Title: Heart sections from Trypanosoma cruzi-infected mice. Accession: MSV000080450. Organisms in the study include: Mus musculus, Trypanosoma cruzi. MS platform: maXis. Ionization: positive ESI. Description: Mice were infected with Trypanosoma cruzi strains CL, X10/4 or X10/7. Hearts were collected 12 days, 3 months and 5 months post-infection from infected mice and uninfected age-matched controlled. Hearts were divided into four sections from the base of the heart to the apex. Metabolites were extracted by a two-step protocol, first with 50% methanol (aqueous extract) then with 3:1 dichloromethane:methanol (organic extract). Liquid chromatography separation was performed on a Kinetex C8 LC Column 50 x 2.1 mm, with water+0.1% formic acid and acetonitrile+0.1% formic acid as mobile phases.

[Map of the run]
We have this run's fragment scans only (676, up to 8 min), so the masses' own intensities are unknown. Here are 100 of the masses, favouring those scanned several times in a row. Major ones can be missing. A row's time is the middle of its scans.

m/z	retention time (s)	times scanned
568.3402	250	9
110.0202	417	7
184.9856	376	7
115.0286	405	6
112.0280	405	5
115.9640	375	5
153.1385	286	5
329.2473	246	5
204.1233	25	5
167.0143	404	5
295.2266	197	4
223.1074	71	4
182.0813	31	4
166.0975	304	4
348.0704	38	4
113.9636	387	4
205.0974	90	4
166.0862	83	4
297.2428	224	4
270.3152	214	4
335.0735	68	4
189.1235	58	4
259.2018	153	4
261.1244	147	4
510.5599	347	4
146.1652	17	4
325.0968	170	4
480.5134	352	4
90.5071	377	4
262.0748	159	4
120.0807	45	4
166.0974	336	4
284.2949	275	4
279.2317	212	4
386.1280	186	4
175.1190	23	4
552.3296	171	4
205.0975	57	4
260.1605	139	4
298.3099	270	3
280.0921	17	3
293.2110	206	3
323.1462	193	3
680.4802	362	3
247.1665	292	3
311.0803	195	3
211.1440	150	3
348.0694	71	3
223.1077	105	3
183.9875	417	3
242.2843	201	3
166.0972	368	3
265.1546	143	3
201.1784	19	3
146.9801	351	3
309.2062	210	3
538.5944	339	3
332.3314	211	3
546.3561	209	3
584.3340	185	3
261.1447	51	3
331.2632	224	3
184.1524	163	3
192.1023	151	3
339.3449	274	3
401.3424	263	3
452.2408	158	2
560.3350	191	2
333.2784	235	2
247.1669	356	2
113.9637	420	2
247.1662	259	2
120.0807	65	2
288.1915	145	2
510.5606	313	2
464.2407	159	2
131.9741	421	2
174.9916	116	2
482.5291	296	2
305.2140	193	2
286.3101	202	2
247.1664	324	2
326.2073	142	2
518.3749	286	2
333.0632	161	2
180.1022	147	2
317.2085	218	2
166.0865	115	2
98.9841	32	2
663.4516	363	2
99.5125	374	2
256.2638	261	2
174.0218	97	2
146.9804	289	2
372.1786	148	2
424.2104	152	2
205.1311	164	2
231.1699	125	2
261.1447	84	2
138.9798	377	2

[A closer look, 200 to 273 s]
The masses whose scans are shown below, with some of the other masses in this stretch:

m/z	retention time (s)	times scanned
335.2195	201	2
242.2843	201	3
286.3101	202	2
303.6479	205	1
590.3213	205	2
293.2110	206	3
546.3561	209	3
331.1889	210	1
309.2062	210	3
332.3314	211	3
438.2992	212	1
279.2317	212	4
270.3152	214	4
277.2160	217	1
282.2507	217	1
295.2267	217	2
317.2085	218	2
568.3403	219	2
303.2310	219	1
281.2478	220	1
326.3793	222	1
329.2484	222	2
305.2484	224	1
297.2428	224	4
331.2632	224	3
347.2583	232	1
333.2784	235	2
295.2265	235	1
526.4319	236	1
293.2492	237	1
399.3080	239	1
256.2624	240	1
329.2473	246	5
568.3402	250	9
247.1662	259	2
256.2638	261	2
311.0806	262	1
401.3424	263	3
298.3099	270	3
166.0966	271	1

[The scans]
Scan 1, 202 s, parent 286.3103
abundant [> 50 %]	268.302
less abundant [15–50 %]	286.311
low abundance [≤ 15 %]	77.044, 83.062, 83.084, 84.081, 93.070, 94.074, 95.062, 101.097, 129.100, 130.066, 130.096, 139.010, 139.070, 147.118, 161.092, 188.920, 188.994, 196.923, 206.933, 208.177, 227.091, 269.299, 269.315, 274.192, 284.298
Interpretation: Probably SPB 18:0;O, C18H39NO, as [M+H]+. (p = 0.79).
Peaks: 286.311 = C18H40NO+ (precursor); 268.302 = C18H38N+ (loss of H2O); 101.097 = C6H13O+; 84.081 = C5H10N+; 83.084 = C6H11+

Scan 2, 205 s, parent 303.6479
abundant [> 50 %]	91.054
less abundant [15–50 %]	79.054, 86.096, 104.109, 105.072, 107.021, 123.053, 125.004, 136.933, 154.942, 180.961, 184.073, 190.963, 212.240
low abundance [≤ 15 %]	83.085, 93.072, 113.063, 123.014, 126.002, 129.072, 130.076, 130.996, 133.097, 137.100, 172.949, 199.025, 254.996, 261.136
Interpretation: Fragments with one fitting formula: 86.096 C5H12N+, 83.085 C6H11+.

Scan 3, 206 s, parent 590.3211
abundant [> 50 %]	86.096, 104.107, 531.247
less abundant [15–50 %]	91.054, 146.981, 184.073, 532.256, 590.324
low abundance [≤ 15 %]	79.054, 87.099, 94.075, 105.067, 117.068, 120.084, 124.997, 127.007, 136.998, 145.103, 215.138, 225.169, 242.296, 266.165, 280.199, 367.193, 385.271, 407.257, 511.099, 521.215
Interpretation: Tentatively the lipid LPC 22:6 (C30H50NO7P, [M+Na]+). (p = 0.66).
Peaks: 590.324 = C30H50NNaO7P+ (precursor); 531.247 = C27H41NaO7P+ (loss of C3H9N); 146.981 = C2H5NaO4P+; 136.998 = CH7NaO4P+; 104.107 = C5H14NO+; 91.054 = C7H7+; 86.096 = C5H12N+; 79.054 = C6H7+

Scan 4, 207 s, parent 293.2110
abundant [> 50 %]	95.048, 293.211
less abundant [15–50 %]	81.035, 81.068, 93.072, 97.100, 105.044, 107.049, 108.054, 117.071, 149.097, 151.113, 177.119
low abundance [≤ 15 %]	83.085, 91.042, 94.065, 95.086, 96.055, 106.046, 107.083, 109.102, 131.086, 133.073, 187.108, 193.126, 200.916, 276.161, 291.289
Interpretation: Ion formula C18H29O3+; adduct and structure open. (p = 0.97).
Peaks: 293.211 = C18H29O3+ (precursor); 151.113 = C10H15O+; 149.097 = C10H13O+; 131.086 = C10H11+; 117.071 = C9H9+; 109.102 = C8H13+; 107.049 = C7H7O+; 95.086 = C7H11+; 95.048 = C6H7O+; 83.085 = C6H11+; 81.035 = C5H5O+

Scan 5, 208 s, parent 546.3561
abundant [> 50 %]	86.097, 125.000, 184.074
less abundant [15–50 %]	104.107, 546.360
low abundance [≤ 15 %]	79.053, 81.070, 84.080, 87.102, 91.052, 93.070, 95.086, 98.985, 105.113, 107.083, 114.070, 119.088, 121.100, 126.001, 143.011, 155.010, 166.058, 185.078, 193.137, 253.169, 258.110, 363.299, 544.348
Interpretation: Fragments are those of a lysophosphatidylcholine. Mass fits LPC 20:3, C28H52NO7P, as [M+H]+. Double-bond position and branching are not determined.
Peaks: 546.360 = C28H53NO7P+ (precursor); 125.000 = C2H6O4P+; 104.107 = C5H14NO+; 98.985 = H4O4P+; 93.070 = C7H9+; 86.097 = C5H12N+

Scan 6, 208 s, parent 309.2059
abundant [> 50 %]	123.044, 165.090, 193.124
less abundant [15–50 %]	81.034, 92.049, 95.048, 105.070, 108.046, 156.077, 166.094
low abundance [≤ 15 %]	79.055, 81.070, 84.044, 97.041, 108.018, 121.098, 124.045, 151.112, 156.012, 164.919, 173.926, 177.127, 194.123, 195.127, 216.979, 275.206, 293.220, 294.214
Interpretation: Ion formula probably C18H29O4+. (p = 0.51).
Peaks: 193.124 = C12H17O2+; 177.127 = C12H17O+; 165.090 = C10H13O2+; 151.112 = C10H15O+; 123.044 = C7H7O2+; 105.070 = C8H9+; 95.048 = C6H7O+; 81.070 = C6H9+; 81.034 = C5H5O+; 79.055 = C6H7+
Structure candidates for C18H28O4 [M+H]+, most likely first: 0.14 CCC(C)(C)C(=O)OC12CC3CC(C)(C1)CC(C)(C2)C(=O)O3; 0.86 not listed

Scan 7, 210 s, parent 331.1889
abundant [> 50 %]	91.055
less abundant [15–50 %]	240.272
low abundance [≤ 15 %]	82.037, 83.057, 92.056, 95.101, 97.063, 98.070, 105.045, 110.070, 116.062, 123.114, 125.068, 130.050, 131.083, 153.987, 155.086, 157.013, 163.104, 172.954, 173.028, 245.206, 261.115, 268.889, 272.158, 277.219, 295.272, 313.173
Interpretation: Ion formula probably C18H28NaO4+. Another ion of the same compound would help confirm this. (p = 0.78).
Peaks: 155.086 = C12H11+; 91.055 = C7H7+

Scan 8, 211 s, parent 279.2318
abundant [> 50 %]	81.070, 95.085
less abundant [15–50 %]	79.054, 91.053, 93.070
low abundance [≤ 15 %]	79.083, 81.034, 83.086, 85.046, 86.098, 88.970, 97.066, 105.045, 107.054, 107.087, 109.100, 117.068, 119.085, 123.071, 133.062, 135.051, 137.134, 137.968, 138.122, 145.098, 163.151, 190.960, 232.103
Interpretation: Ion formula C18H31O2+; adduct and structure open. (p = 1.00).
Peaks: 137.134 = C10H17+; 119.085 = C9H11+; 117.068 = C9H9+; 109.100 = C8H13+; 107.087 = C8H11+; 97.066 = C6H9O+; 95.085 = C7H11+; 93.070 = C7H9+; 91.053 = C7H7+; 83.086 = C6H11+; 81.070 = C6H9+; 79.054 = C6H7+

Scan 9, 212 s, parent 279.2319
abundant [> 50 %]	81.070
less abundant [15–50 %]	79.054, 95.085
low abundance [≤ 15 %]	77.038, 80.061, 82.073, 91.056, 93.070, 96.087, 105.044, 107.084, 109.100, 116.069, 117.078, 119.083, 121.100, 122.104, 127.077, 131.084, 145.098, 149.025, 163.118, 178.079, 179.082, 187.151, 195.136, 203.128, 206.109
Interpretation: Ion formula C18H31O2+; adduct and structure open. (p = 1.00).
Peaks: 131.084 = C10H11+; 107.084 = C8H11+; 95.085 = C7H11+; 93.070 = C7H9+; 81.070 = C6H9+; 79.054 = C6H7+; 77.038 = C6H5+

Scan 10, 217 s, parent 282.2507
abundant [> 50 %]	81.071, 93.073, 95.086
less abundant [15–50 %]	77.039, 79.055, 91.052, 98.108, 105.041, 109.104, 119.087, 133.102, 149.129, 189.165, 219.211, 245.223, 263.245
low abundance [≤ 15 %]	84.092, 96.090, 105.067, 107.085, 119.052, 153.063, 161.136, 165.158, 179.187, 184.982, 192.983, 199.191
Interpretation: Ion formula C18H33O2+; adduct and structure open. The selected precursor is its M+1 isotope peak.

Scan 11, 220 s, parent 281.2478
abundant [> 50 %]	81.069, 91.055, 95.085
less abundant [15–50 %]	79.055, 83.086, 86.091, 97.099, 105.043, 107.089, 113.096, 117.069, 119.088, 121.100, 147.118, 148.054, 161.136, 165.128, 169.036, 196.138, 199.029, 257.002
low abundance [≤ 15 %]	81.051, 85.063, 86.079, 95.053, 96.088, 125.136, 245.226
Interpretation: Ion formula C18H33O2+; adduct and structure open. Some main peaks are unassigned, so the spectrum may be mixed.

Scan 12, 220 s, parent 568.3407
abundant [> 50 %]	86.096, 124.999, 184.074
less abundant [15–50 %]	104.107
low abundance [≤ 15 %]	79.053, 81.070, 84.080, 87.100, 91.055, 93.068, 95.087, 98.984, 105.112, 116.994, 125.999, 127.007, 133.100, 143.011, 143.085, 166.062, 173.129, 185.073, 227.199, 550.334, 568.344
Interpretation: Fragments are those of a lysophosphatidylcholine. Mass fits LPC 22:6, C30H50NO7P, as [M+H]+.
Peaks: 568.344 = C30H51NO7P+ (precursor); 184.074 = C5H15NO4P+; 124.999 = C2H6O4P+; 104.107 = C5H14NO+; 98.984 = H4O4P+; 86.096 = C5H12N+

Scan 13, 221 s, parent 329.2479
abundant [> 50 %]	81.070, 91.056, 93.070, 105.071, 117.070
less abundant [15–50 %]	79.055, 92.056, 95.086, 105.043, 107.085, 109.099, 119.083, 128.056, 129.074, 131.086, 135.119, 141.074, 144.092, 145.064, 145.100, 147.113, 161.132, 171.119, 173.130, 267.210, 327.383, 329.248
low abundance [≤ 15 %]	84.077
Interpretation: Candidate ion formulas, none certain: C22H33O2+, score 0.61. Assuming C22H33O2+: assigned ions: 267.210 C20H27+, 161.132 C12H17+, 145.064 C10H9O+, 135.119 C10H15+, 131.086 C10H11+, 117.070 C9H9+, 107.085 C8H11+, 105.071 C8H9+, 95.086 C7H11+, 93.070 C7H9+, 91.056 C7H7+, 81.070 C6H9+, 79.055 C6H7+.

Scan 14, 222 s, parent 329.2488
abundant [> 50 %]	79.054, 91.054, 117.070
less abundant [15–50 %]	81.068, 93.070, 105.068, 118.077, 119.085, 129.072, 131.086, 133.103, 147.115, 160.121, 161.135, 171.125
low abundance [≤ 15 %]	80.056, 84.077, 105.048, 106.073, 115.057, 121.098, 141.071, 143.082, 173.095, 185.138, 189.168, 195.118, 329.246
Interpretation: Ion formula C22H33O2+; adduct and structure open. (p = 0.98).
Peaks: 329.246 = C22H33O2+ (precursor); 173.095 = C12H13O+; 141.071 = C11H9+; 131.086 = C10H11+; 119.085 = C9H11+; 117.070 = C9H9+; 93.070 = C7H9+; 91.054 = C7H7+; 79.054 = C6H7+

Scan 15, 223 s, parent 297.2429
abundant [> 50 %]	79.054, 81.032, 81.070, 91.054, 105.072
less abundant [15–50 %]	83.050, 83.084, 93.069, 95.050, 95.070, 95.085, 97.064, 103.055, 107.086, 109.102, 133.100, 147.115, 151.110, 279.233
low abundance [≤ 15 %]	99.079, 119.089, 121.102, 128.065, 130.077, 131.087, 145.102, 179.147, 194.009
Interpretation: Ion formula C18H33O3+; adduct and structure open. (p = 1.00).
Peaks: 279.233 = C18H31O2+ (loss of H2O); 145.102 = C11H13+; 121.102 = C9H13+; 109.102 = C8H13+; 107.086 = C8H11+; 103.055 = C8H7+; 99.079 = C6H11O+; 97.064 = C6H9O+; 95.085 = C7H11+; 95.050 = C6H7O+; 93.069 = C7H9+; 91.054 = C7H7+; 83.084 = C6H11+; 83.050 = C5H7O+; 81.070 = C6H9+; 81.032 = C5H5O+; 79.054 = C6H7+

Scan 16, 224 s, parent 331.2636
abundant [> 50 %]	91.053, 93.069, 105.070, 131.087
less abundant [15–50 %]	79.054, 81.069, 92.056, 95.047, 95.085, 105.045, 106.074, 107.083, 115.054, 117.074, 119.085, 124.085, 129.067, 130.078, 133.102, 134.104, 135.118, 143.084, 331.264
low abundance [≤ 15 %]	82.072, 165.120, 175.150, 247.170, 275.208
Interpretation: Ion formula C22H35O2+; adduct and structure open. (p = 0.98).
Peaks: 331.264 = C22H35O2+ (precursor); 247.170 = C16H23O2+ (loss of C6H12); 175.150 = C13H19+; 135.118 = C10H15+; 133.102 = C10H13+; 131.087 = C10H11+; 119.085 = C9H11+; 115.054 = C9H7+; 105.070 = C8H9+; 95.085 = C7H11+; 93.069 = C7H9+; 91.053 = C7H7+; 81.069 = C6H9+; 79.054 = C6H7+

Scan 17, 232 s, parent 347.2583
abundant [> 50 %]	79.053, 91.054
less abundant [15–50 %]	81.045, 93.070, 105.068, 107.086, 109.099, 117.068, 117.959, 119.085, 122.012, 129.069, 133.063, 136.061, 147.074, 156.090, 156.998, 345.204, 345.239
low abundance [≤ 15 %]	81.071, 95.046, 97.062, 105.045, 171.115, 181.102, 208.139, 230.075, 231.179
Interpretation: Ion formula probably C22H35O3+. (p = 0.82).
Peaks: 181.102 = C14H13+; 129.069 = C10H9+; 119.085 = C9H11+; 107.086 = C8H11+; 105.068 = C8H9+; 93.070 = C7H9+; 91.054 = C7H7+; 81.071 = C6H9+; 79.053 = C6H7+

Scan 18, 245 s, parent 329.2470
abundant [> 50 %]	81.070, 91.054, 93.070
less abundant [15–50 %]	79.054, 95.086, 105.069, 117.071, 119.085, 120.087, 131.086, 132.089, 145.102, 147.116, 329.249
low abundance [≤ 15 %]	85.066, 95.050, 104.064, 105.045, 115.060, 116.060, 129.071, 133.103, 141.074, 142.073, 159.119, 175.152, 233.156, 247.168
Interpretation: Ion formula probably C22H33O2+. (p = 0.89).
Peaks: 329.249 = C22H33O2+ (precursor); 247.168 = C16H23O2+ (loss of C6H10); 233.156 = C15H21O2+ (loss of C7H12); 147.116 = C11H15+; 145.102 = C11H13+; 133.103 = C10H13+; 131.086 = C10H11+; 129.071 = C10H9+; 119.085 = C9H11+; 117.071 = C9H9+; 105.069 = C8H9+; 95.086 = C7H11+; 95.050 = C6H7O+; 93.070 = C7H9+; 91.054 = C7H7+; 85.066 = C5H9O+; 81.070 = C6H9+; 79.054 = C6H7+
Structure candidates for C22H32O2 [M+H]+, most likely first: 0.10 CC12CCC(O)CC1CCC1C2CCC23CC(=O)C=CC2CCC13; 0.08 C#CC1(O)CCC2(C)C3CCC4(C)C(=O)CCC4C3CCC2(C)C1; 0.82 not listed

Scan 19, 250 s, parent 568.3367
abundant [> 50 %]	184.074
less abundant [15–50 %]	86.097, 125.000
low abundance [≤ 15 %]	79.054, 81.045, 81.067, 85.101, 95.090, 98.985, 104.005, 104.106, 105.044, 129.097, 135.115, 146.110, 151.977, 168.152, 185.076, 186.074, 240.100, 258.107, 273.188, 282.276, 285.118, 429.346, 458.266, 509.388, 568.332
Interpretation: Ion C30H51NO7P+, likely [M+H]+ of C30H50NO7P; structure open. (p = 0.78). Likely class: Glycerophospholipids.
Peaks: 184.074 = C5H15NO4P+; 135.115 = C10H15+; 125.000 = C2H6O4P+; 104.106 = C5H14NO+; 98.985 = H4O4P+; 86.097 = C5H12N+

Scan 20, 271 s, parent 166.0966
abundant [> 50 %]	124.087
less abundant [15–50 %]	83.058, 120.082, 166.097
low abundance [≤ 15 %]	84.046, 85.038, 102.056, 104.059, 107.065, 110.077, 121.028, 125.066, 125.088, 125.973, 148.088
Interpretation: Ion C8H12N3O+, likely [M+H]+ of C8H11N3O; structure open. This scan alone may not settle the call. (p = 0.81).
Peaks: 166.097 = C8H12N3O+ (precursor); 148.088 = C8H10N3+ (loss of H2O); 124.087 = C6H10N3+ (loss of C2H2O)
Structure candidates for C8H11N3O [M+H]+, most likely first: 0.07 N-(2,5-dimethylpyrimidin-4-yl)acetamide, CC(=O)Nc1nc(C)ncc1C (in silico); 0.03 CC(=O)Nc1cnc(C)nc1C (in silico); 0.03 CC(=O)Nc1nc(C)cnc1C (in silico); 0.87 not listed

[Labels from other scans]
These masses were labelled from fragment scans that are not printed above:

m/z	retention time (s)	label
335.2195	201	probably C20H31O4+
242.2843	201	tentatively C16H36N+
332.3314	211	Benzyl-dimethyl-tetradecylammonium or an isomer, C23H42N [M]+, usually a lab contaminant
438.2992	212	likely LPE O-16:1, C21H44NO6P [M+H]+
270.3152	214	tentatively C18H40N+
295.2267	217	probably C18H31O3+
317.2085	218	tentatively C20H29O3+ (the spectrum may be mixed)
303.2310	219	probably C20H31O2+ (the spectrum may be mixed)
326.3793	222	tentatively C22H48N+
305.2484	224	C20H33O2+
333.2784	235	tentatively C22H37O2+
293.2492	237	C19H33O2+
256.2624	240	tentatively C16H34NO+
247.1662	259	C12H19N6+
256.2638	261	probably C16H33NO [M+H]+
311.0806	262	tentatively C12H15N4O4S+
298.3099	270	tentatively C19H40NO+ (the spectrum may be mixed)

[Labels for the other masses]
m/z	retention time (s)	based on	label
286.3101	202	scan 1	likely SPB 18:0;O, C18H39NO [M+H]+
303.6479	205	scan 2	unlabelled
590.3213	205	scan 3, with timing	tentatively LPC 22:6, C30H50NO7P [M+Na]+, though it may just be [M+2Na-H]+ of the molecule that gives 546.3561 (LPC 20:3)
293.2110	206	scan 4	C18H29O3+
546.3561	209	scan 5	LPC 20:3, C28H52NO7P [M+H]+
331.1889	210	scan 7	tentatively C18H28NaO4+
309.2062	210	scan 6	tentatively C18H29O4+
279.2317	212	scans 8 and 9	C18H31O2+
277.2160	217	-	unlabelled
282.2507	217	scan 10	perhaps an isotope peak of C18H33O2+
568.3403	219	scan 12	LPC 22:6, C30H50NO7P [M+H]+
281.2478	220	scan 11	probably C18H33O2+ (the spectrum may be mixed)
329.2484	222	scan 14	C22H33O2+
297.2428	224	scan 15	C18H33O3+
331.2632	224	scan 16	C22H35O2+
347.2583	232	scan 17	tentatively C22H35O3+
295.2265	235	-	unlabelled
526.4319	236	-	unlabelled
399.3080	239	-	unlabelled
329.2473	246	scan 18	tentatively C22H33O2+
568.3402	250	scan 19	probably C30H50NO7P [M+H]+
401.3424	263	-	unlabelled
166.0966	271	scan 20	probably C8H11N3O [M+H]+